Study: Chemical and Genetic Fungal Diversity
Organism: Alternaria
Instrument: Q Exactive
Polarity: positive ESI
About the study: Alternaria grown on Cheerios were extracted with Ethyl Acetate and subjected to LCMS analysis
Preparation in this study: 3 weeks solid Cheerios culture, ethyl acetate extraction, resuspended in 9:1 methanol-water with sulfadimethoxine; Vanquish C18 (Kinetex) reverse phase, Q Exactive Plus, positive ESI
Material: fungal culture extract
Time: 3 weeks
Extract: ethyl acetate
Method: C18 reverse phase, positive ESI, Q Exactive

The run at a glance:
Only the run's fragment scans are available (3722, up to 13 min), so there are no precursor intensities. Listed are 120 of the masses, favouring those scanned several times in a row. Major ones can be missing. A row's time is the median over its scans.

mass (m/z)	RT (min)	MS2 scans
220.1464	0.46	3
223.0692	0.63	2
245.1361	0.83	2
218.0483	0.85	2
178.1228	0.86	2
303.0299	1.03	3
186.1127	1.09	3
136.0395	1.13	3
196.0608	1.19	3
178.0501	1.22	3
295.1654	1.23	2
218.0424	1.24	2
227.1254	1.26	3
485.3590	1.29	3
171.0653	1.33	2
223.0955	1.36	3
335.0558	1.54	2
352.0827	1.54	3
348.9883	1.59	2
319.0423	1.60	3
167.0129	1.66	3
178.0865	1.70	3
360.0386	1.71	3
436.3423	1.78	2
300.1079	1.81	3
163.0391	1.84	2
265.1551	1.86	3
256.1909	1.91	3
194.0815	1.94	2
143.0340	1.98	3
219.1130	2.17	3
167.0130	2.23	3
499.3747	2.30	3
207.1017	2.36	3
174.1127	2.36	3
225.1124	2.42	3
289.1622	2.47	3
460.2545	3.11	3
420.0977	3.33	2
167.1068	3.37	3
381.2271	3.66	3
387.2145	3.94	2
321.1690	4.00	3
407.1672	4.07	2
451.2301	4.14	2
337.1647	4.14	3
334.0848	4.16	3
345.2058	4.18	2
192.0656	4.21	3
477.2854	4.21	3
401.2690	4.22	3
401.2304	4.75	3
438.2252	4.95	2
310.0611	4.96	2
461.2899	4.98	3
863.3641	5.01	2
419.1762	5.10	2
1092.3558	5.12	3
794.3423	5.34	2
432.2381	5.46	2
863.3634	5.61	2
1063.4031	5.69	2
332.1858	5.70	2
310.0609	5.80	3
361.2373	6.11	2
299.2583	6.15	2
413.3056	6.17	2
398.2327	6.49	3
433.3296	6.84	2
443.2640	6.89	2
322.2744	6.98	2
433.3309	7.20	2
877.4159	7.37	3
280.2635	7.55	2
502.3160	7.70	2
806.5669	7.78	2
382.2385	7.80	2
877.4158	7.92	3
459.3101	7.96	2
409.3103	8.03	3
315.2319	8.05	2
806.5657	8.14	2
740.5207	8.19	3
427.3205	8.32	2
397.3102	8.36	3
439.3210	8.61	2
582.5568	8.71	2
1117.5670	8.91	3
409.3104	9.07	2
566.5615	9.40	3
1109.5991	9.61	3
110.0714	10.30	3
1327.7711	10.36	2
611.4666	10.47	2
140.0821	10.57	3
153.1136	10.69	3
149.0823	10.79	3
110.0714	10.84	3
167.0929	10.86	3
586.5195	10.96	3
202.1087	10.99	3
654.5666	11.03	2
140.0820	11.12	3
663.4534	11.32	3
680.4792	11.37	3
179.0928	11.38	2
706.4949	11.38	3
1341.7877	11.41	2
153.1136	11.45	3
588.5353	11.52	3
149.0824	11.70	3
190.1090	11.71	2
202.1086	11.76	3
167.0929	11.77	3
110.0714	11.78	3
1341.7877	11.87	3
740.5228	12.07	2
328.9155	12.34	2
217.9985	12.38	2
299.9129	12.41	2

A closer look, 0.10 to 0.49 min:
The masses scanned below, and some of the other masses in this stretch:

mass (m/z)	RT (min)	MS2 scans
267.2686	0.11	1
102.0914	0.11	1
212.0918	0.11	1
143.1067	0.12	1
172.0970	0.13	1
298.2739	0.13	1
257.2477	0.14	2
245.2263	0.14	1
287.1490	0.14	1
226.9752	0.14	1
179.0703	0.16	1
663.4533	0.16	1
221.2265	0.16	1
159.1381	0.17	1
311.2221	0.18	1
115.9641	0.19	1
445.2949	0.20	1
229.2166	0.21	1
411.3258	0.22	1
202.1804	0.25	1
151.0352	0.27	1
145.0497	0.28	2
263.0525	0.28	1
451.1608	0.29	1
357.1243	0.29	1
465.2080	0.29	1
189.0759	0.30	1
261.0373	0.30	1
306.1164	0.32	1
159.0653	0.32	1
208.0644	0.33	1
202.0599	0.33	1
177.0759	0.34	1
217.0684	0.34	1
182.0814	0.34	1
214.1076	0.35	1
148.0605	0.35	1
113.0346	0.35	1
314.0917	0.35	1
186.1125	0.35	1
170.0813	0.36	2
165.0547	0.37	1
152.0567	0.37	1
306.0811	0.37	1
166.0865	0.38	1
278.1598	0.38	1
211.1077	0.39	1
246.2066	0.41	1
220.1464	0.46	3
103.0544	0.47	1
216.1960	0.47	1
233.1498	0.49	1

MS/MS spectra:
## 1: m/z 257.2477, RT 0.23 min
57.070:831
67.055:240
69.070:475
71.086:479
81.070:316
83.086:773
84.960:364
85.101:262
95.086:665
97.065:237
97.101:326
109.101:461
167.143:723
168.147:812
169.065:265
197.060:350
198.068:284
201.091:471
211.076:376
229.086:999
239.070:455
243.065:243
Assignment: Ion formula probably C16H33O2+. A better scan would help confirm this.

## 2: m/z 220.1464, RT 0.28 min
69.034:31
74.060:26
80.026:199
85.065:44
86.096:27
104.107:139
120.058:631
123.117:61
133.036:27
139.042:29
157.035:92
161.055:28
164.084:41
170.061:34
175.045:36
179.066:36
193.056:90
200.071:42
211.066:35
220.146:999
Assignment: Ion C11H23ClNO+, likely [M+H]+ of C11H22ClNO; structure open.
Chance of each structure for C11H22ClNO [M+H]+:
CC1(C)CC(O)CC(C)(C)N1CCCl (in silico) (0.16)
something else (0.84)
Assigned peaks:
220.146 C11H23ClNO+ (precursor)
164.084 C7H15ClNO+ (C4H8 lost)
123.117 C9H15+
120.058 C5H11ClN+ (C6H12O lost)
104.107 C5H14NO+ (C6H9Cl lost)
86.096 C5H12N+ (C6H11ClO lost)
85.065 C5H9O+ (C6H14ClN lost)
80.026 C2H7ClN+ (C9H16O lost)
74.060 C3H8NO+ (C8H15Cl lost)
69.034 C4H5O+

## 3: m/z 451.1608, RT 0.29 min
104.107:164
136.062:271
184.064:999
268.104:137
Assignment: Low-mass fragments fit 136.062 C5H6N5+, 104.107 C5H14NO+. Commonly read as 136.062 (protonated adenine), 104.107 (choline), though other structures fit. No confident formula. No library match.

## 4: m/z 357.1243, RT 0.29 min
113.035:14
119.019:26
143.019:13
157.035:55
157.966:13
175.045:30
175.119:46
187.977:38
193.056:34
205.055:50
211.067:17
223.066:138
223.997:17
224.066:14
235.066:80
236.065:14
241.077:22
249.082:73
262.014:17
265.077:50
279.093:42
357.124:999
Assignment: Mass differences fit C6H10O4 to 211.067. Low-mass fragments fit 113.035 C4H5N2O2+. No confident formula. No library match.

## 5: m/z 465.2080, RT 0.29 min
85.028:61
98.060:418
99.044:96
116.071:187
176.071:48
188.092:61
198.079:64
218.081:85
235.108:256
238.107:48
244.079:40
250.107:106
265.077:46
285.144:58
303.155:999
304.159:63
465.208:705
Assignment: [M+H]+ of C19H32N2O11; a weak lead is COC1=C(NC(CCC(N)=O)COC2OC(CO)C(O)C(O)C2O)CC(O)(CO)CC1=O or something close to it.
Chance of each structure for C19H32N2O11 [M+H]+:
COC1=C(NC(CCC(N)=O)COC2OC(CO)C(O)C(O)C2O)CC(O)(CO)CC1=O (0.26)
COC1=C(NC(CCC(N)=O)COC2C(CO)OC(O)C(O)C2O)CC(O)(CO)CC1=O (0.13)
something else (0.61)
Assigned peaks:
465.208 C19H33N2O11+ (precursor)
303.155 C13H23N2O6+ (C6H10O5 lost)
285.144 C13H21N2O5+ (C6H12O6 lost)
250.107 C13H16NO4+
238.107 C12H16NO4+
235.108 C12H15N2O3+
218.081 C12H12NO3+
188.092 C8H14NO4+
176.071 C10H10NO2+
116.071 C5H10NO2+
99.044 C5H7O2+
98.060 C5H8NO+
85.028 C4H5O2+

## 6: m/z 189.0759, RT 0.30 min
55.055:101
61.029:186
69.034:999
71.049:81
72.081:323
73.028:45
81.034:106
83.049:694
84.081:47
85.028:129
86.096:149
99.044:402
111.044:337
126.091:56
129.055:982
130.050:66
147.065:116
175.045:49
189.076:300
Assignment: Mass differences fit C2H2O to 147.065, C2H4O2 to 129.055. Low-mass fragments fit 147.065 C6H11O4+, 130.050 C5H8NO3+, 129.055 C6H9O3+, 126.091 C7H12NO+, 111.044 C6H7O2+, 99.044 C5H7O2+, 85.028 C4H5O2+, 83.049 C5H7O+, 81.034 C5H5O+, 71.049 C4H7O+, 69.034 C4H5O+, 61.029 C2H5O2+, 55.055 C4H7+. No confident formula. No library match.

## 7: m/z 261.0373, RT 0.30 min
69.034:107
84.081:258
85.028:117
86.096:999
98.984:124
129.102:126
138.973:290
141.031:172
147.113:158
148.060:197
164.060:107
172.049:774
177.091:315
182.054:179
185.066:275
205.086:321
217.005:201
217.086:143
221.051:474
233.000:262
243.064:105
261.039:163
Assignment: Mass differences fit C6H10O5 to 98.984. Low-mass fragments fit 85.028 C4H5O2+, 84.081 C5H10N+, 69.034 C4H5O+. Commonly read as 84.081 (lysine or pipecolate immonium), though other structures fit. No confident formula. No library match.

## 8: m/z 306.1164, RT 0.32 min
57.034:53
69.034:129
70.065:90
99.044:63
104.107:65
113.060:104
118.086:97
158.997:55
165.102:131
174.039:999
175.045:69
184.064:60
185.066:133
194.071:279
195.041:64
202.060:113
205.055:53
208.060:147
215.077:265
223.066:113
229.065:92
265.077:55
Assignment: Low-mass fragments fit 118.086 C5H12NO2+, 113.060 C6H9O2+, 104.107 C5H14NO+, 99.044 C5H7O2+, 70.065 C4H8N+, 69.034 C4H5O+, 57.034 C3H5O+. No confident formula. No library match.

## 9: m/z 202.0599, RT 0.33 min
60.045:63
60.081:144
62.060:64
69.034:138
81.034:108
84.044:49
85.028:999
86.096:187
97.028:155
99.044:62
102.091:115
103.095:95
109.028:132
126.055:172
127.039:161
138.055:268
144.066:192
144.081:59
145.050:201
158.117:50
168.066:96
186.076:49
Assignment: Low-mass fragments fit 145.050 C6H9O4+, 144.066 C6H10NO3+, 138.055 C7H8NO2+, 127.039 C6H7O3+, 126.055 C6H8NO2+, 109.028 C6H5O2+, 99.044 C5H7O2+, 97.028 C5H5O2+, 85.028 C4H5O2+, 81.034 C5H5O+, 69.034 C4H5O+, 62.060 C2H8NO+, 60.045 C2H6NO+. Commonly read as 85.028 (the acylcarnitine marker), though other structures fit. No confident formula. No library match.

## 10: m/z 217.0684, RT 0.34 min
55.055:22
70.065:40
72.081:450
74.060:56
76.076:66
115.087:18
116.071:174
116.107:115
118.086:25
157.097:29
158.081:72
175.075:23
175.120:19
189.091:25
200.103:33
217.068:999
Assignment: Ion formula probably C7H14NaO6+. A better scan would help confirm this.

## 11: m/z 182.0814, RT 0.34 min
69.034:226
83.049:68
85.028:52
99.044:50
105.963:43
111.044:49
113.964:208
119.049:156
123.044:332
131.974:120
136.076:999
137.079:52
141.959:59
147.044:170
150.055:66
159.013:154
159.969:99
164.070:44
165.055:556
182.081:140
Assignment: Level 3: C9H11NO3 | [M+H]+ | Tyrosine or isomer | NC(Cc1ccc(O)cc1)C(=O)O.
Assigned peaks:
182.081 C9H12NO3+ (precursor)
165.055 C9H9O3+ (NH3 lost)
147.044 C9H7O2+ (H2O + NH3 lost)
136.076 C8H10NO+ (CH2O2 lost)
123.044 C7H7O2+ (C2H5NO lost)
119.049 C8H7O+ (CH5NO2 lost)

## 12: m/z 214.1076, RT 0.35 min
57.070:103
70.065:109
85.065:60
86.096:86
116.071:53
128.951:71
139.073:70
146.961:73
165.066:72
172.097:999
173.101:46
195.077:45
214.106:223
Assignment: Ion C10H16NO4+, likely [M+H]+ of C10H15NO4; structure open.
Assigned peaks:
214.106 C10H16NO4+ (precursor)
172.097 C8H14NO3+ (C2H2O lost)
116.071 C5H10NO2+ (C5H6O2 lost)
86.096 C5H12N+ (C5H4O4 lost)
85.065 C5H9O+ (C5H7NO3 lost)
70.065 C4H8N+ (C6H8O4 lost)
57.070 C4H9+ (C6H7NO4 lost)

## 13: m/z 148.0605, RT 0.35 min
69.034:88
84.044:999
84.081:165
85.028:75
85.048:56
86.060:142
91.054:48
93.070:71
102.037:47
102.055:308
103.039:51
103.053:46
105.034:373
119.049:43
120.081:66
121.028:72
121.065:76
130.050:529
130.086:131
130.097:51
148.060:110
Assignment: [M+H]+ of C5H9NO4; best candidate, uncertain: glutamic acid, NC(CCC(=O)O)C(=O)O.
Chance of each structure for C5H9NO4 [M+H]+:
glutamic acid, NC(CCC(=O)O)C(=O)O (0.56)
something else (0.44)
Assigned peaks:
148.060 C5H10NO4+ (precursor)
130.050 C5H8NO3+ (H2O lost)
103.039 C4H7O3+ (CH3NO lost)
102.055 C4H8NO2+ (CH2O2 lost)
86.060 C4H8NO+ (CH2O3 lost)
85.028 C4H5O2+ (CH5NO2 lost)
84.044 C4H6NO+ (CH2O2 + H2O lost)
69.034 C4H5O+ (CH5NO3 lost)

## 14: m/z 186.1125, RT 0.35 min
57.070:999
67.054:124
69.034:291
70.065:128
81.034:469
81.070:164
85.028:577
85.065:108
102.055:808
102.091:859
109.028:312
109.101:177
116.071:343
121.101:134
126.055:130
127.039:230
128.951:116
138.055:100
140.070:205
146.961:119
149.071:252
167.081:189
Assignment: Ion C9H16NO3+, likely [M+H]+ of C9H15NO3; structure open.
Chance of each structure for C9H15NO3 [M+H]+:
CC(=O)CC(=O)NC(=O)CC(C)C (in silico) (0.07)
2-methyl-N-(3-oxobutanoyl)butanamide, CCC(C)C(=O)NC(=O)CC(C)=O (0.06)
N-(3-oxobutanoyl)pentanamide, CCCCC(=O)NC(=O)CC(C)=O (0.04)
something else (0.83)
Assigned peaks:
140.070 C7H10NO2+ (C2H6O lost)
138.055 C7H8NO2+
127.039 C6H7O3+ (C3H9N lost)
126.055 C6H8NO2+ (C3H8O lost)
116.071 C5H10NO2+ (C4H6O lost)
109.101 C8H13+ (CH3NO3 lost)
109.028 C6H5O2+
102.091 C5H12NO+ (C4H4O2 lost)
102.055 C4H8NO2+ (C5H8O lost)
85.065 C5H9O+ (C4H7NO2 lost)
85.028 C4H5O2+ (C5H11NO lost)
81.070 C6H9+ (C3H7NO3 lost)
81.034 C5H5O+ (C4H11NO2 lost)
70.065 C4H8N+ (C5H8O3 lost)
69.034 C4H5O+ (C5H11NO2 lost)
67.054 C5H7+ (C4H9NO3 lost)
57.070 C4H9+ (C5H7NO3 lost)

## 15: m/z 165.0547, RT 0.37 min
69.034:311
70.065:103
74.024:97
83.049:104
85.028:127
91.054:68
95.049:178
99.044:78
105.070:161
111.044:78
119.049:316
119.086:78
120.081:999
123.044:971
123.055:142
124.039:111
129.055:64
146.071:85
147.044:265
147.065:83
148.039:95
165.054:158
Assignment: Elutes with scan 11, and the two masses fit one molecule, C9H11NO3, as [M+H]+ there and [M+H-NH3]+ here. Going by this scan only: Mass differences fit H2O to 147.044, C2H2O to 123.044, CH2O2 to 119.049. Low-mass fragments fit 124.039 C6H6NO2+, 123.055 C6H7N2O+, 123.044 C7H7O2+, 111.044 C6H7O2+, 105.070 C8H9+, 99.044 C5H7O2+, 95.049 C6H7O+, 91.054 C7H7+, 85.028 C4H5O2+, 83.049 C5H7O+, 69.034 C4H5O+. No confident formula. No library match.

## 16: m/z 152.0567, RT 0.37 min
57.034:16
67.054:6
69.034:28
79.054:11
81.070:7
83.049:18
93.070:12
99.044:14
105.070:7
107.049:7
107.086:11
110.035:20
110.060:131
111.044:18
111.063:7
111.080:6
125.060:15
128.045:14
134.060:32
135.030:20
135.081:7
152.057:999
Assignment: Ion formula probably C5H6N5O+.

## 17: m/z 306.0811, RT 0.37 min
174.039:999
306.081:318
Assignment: Likely Guanosine, Nc1nc2c(ncn2C2OC(CO)C(O)C2O)c(=O)[nH]1 or a close isomer (C10H13N5O5, [M+Na]+).
Chance of each structure for C10H13N5O5 [M+Na]+:
Guanosine, Nc1nc2c(ncn2C2OC(CO)C(O)C2O)c(=O)[nH]1 (0.38)
something else (0.62)
Assigned peaks:
306.081 C10H13N5NaO5+ (precursor)
174.039 C5H5N5NaO+ (C5H8O4 lost)

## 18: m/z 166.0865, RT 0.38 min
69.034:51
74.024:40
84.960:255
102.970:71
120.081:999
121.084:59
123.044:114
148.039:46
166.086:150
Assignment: [M+H]+ of C9H11NO2; best candidate, uncertain: Phenylalanine, NC(Cc1ccccc1)C(=O)O.
Chance of each structure for C9H11NO2 [M+H]+:
Phenylalanine, NC(Cc1ccccc1)C(=O)O (0.59)
something else (0.41)
Assigned peaks:
166.086 C9H12NO2+ (precursor)
123.044 C7H7O2+ (C2H5N lost)
120.081 C8H10N+ (CH2O2 lost)
74.024 C2H4NO2+ (C7H8 lost)
69.034 C4H5O+ (C5H7NO lost)

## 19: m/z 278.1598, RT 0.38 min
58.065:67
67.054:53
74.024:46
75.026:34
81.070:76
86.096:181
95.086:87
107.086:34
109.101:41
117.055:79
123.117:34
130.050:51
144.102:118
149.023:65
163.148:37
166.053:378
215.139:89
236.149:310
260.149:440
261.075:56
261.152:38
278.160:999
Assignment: Ion formula probably C12H24NO6+.
Assigned peaks:
278.160 C12H24NO6+ (precursor)
260.149 C12H22NO5+ (H2O lost)
236.149 C10H22NO5+ (C2H2O lost)
149.023 C8H5O3+
144.102 C7H14NO2+ (C5H10O4 lost)
130.050 C5H8NO3+ (C7H16O3 lost)
123.117 C9H15+ (C3H9NO6 lost)
117.055 C5H9O3+ (C7H15NO3 lost)
109.101 C8H13+ (C4H11NO6 lost)
107.086 C8H11+
95.086 C7H11+ (C5H13NO6 lost)
86.096 C5H12N+ (C7H12O6 lost)
81.070 C6H9+ (C6H15NO6 lost)
74.024 C2H4NO2+
67.054 C5H7+
58.065 C3H8N+

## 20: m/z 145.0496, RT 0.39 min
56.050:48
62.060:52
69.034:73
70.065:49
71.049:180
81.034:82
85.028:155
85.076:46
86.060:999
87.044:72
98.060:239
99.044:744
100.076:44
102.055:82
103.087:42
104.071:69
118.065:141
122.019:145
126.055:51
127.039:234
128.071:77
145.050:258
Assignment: Composition C6H9O4+; not identified further.

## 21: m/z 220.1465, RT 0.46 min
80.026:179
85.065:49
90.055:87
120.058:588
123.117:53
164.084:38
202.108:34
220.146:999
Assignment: Ion C11H23ClNO+, likely [M+H]+ of C11H22ClNO; structure open. Likely class: Piperidines.
Chance of each structure for C11H22ClNO [M+H]+:
CC1(C)CC(O)CC(C)(C)N1CCCl (in silico) (0.18)
something else (0.82)
Assigned peaks:
220.146 C11H23ClNO+ (precursor)
164.084 C7H15ClNO+ (C4H8 lost)
123.117 C9H15+
120.058 C5H11ClN+ (C6H12O lost)
85.065 C5H9O+ (C6H14ClN lost)
80.026 C2H7ClN+ (C9H16O lost)

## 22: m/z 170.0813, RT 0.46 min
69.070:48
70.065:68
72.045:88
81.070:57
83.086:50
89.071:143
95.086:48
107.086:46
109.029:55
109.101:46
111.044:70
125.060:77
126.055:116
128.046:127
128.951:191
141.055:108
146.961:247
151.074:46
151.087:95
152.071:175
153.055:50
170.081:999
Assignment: Ion C8H12NO3+, likely [M+H]+ of C8H11NO3; structure open.
Chance of each structure for C8H11NO3 [M+H]+:
6-hydroxydopamine, NCCc1cc(O)c(O)cc1O (0.10)
2,3,4-trimethyl-5-oxofuran-2-carboxamide, CC1=C(C)C(C)(C(N)=O)OC1=O (0.05)
O=C1CC2CN(C(=O)O)CC2C1 (0.03)
something else (0.82)
Assigned peaks:
170.081 C8H12NO3+ (precursor)
153.055 C8H9O3+ (NH3 lost)
152.071 C8H10NO2+ (H2O lost)
141.055 C7H9O3+ (CH3N lost)
126.055 C6H8NO2+ (C2H4O lost)
125.060 C7H9O2+ (CH3NO lost)
111.044 C6H7O2+ (C2H5NO lost)
109.029 C6H5O2+ (C2H7NO lost)
95.086 C7H11+ (CHNO3 lost)
83.086 C6H11+ (C2HNO3 lost)
81.070 C6H9+ (C2H3NO3 lost)
72.045 C3H6NO+ (C5H6O2 lost)
70.065 C4H8N+ (C4H4O3 lost)
69.070 C5H9+ (C3H3NO3 lost)

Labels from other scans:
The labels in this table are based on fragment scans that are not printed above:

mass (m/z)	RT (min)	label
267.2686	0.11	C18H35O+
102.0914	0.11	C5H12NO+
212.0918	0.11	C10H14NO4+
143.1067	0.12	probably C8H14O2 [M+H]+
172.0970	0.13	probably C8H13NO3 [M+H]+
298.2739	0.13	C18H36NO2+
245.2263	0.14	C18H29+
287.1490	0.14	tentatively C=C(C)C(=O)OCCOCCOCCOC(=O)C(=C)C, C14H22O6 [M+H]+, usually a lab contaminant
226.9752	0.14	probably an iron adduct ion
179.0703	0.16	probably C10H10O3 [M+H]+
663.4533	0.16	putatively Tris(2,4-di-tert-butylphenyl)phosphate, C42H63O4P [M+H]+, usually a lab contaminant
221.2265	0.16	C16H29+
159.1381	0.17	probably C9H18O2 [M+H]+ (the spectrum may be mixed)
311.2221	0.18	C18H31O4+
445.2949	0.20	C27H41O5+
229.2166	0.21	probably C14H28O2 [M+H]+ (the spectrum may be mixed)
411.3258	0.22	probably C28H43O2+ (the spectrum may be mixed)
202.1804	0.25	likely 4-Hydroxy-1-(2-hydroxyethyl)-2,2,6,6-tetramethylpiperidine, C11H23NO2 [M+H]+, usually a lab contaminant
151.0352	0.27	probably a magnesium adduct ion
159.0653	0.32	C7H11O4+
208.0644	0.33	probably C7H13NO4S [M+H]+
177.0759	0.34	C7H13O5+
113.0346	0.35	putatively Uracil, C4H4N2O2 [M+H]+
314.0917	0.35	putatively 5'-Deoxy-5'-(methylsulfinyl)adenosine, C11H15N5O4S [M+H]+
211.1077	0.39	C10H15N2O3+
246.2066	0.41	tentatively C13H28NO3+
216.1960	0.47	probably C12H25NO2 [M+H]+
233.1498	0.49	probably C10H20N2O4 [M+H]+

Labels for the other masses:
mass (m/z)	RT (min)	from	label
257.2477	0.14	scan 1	tentatively C16H33O2+
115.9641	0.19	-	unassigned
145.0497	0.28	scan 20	probably C6H9O4+
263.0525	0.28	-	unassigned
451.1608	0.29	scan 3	unassigned
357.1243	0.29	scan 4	unassigned
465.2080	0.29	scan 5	tentatively COC1=C(NC(CCC(N)=O)COC2OC(CO)C(O)C(O)C2O)CC(O)(CO)CC1=O or an isomer, C19H32N2O11 [M+H]+
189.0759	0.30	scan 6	unassigned
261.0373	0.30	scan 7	unassigned
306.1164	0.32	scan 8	unassigned
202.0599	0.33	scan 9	unassigned
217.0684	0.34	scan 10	tentatively C7H14NaO6+
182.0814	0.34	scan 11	tentatively Tyrosine or an isomer, C9H11NO3 [M+H]+
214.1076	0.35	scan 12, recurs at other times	probably C10H15NO4 [M+H]+ (perhaps background, or a peak's tail)
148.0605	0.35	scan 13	tentatively glutamic acid, C5H9NO4 [M+H]+
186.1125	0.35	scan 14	probably C9H15NO3 [M+H]+
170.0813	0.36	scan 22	probably C8H11NO3 [M+H]+
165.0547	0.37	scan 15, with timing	probably [M+H-NH3]+ of the molecule that gives 182.0814 (tentatively Tyrosine or an isomer)
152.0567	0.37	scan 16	tentatively C5H6N5O+
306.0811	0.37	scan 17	likely Guanosine or an isomer, C10H13N5O5 [M+Na]+
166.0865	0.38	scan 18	tentatively Phenylalanine, C9H11NO2 [M+H]+
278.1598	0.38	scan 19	tentatively C12H24NO6+
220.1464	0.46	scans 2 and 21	probably C11H22ClNO [M+H]+
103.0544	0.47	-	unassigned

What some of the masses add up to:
- At 0.34 min, 2 masses probably come from one molecule, tentatively Tyrosine or an isomer (C9H11NO3): 182.0814 [M+H]+ and 165.0547 [M+H-NH3]+.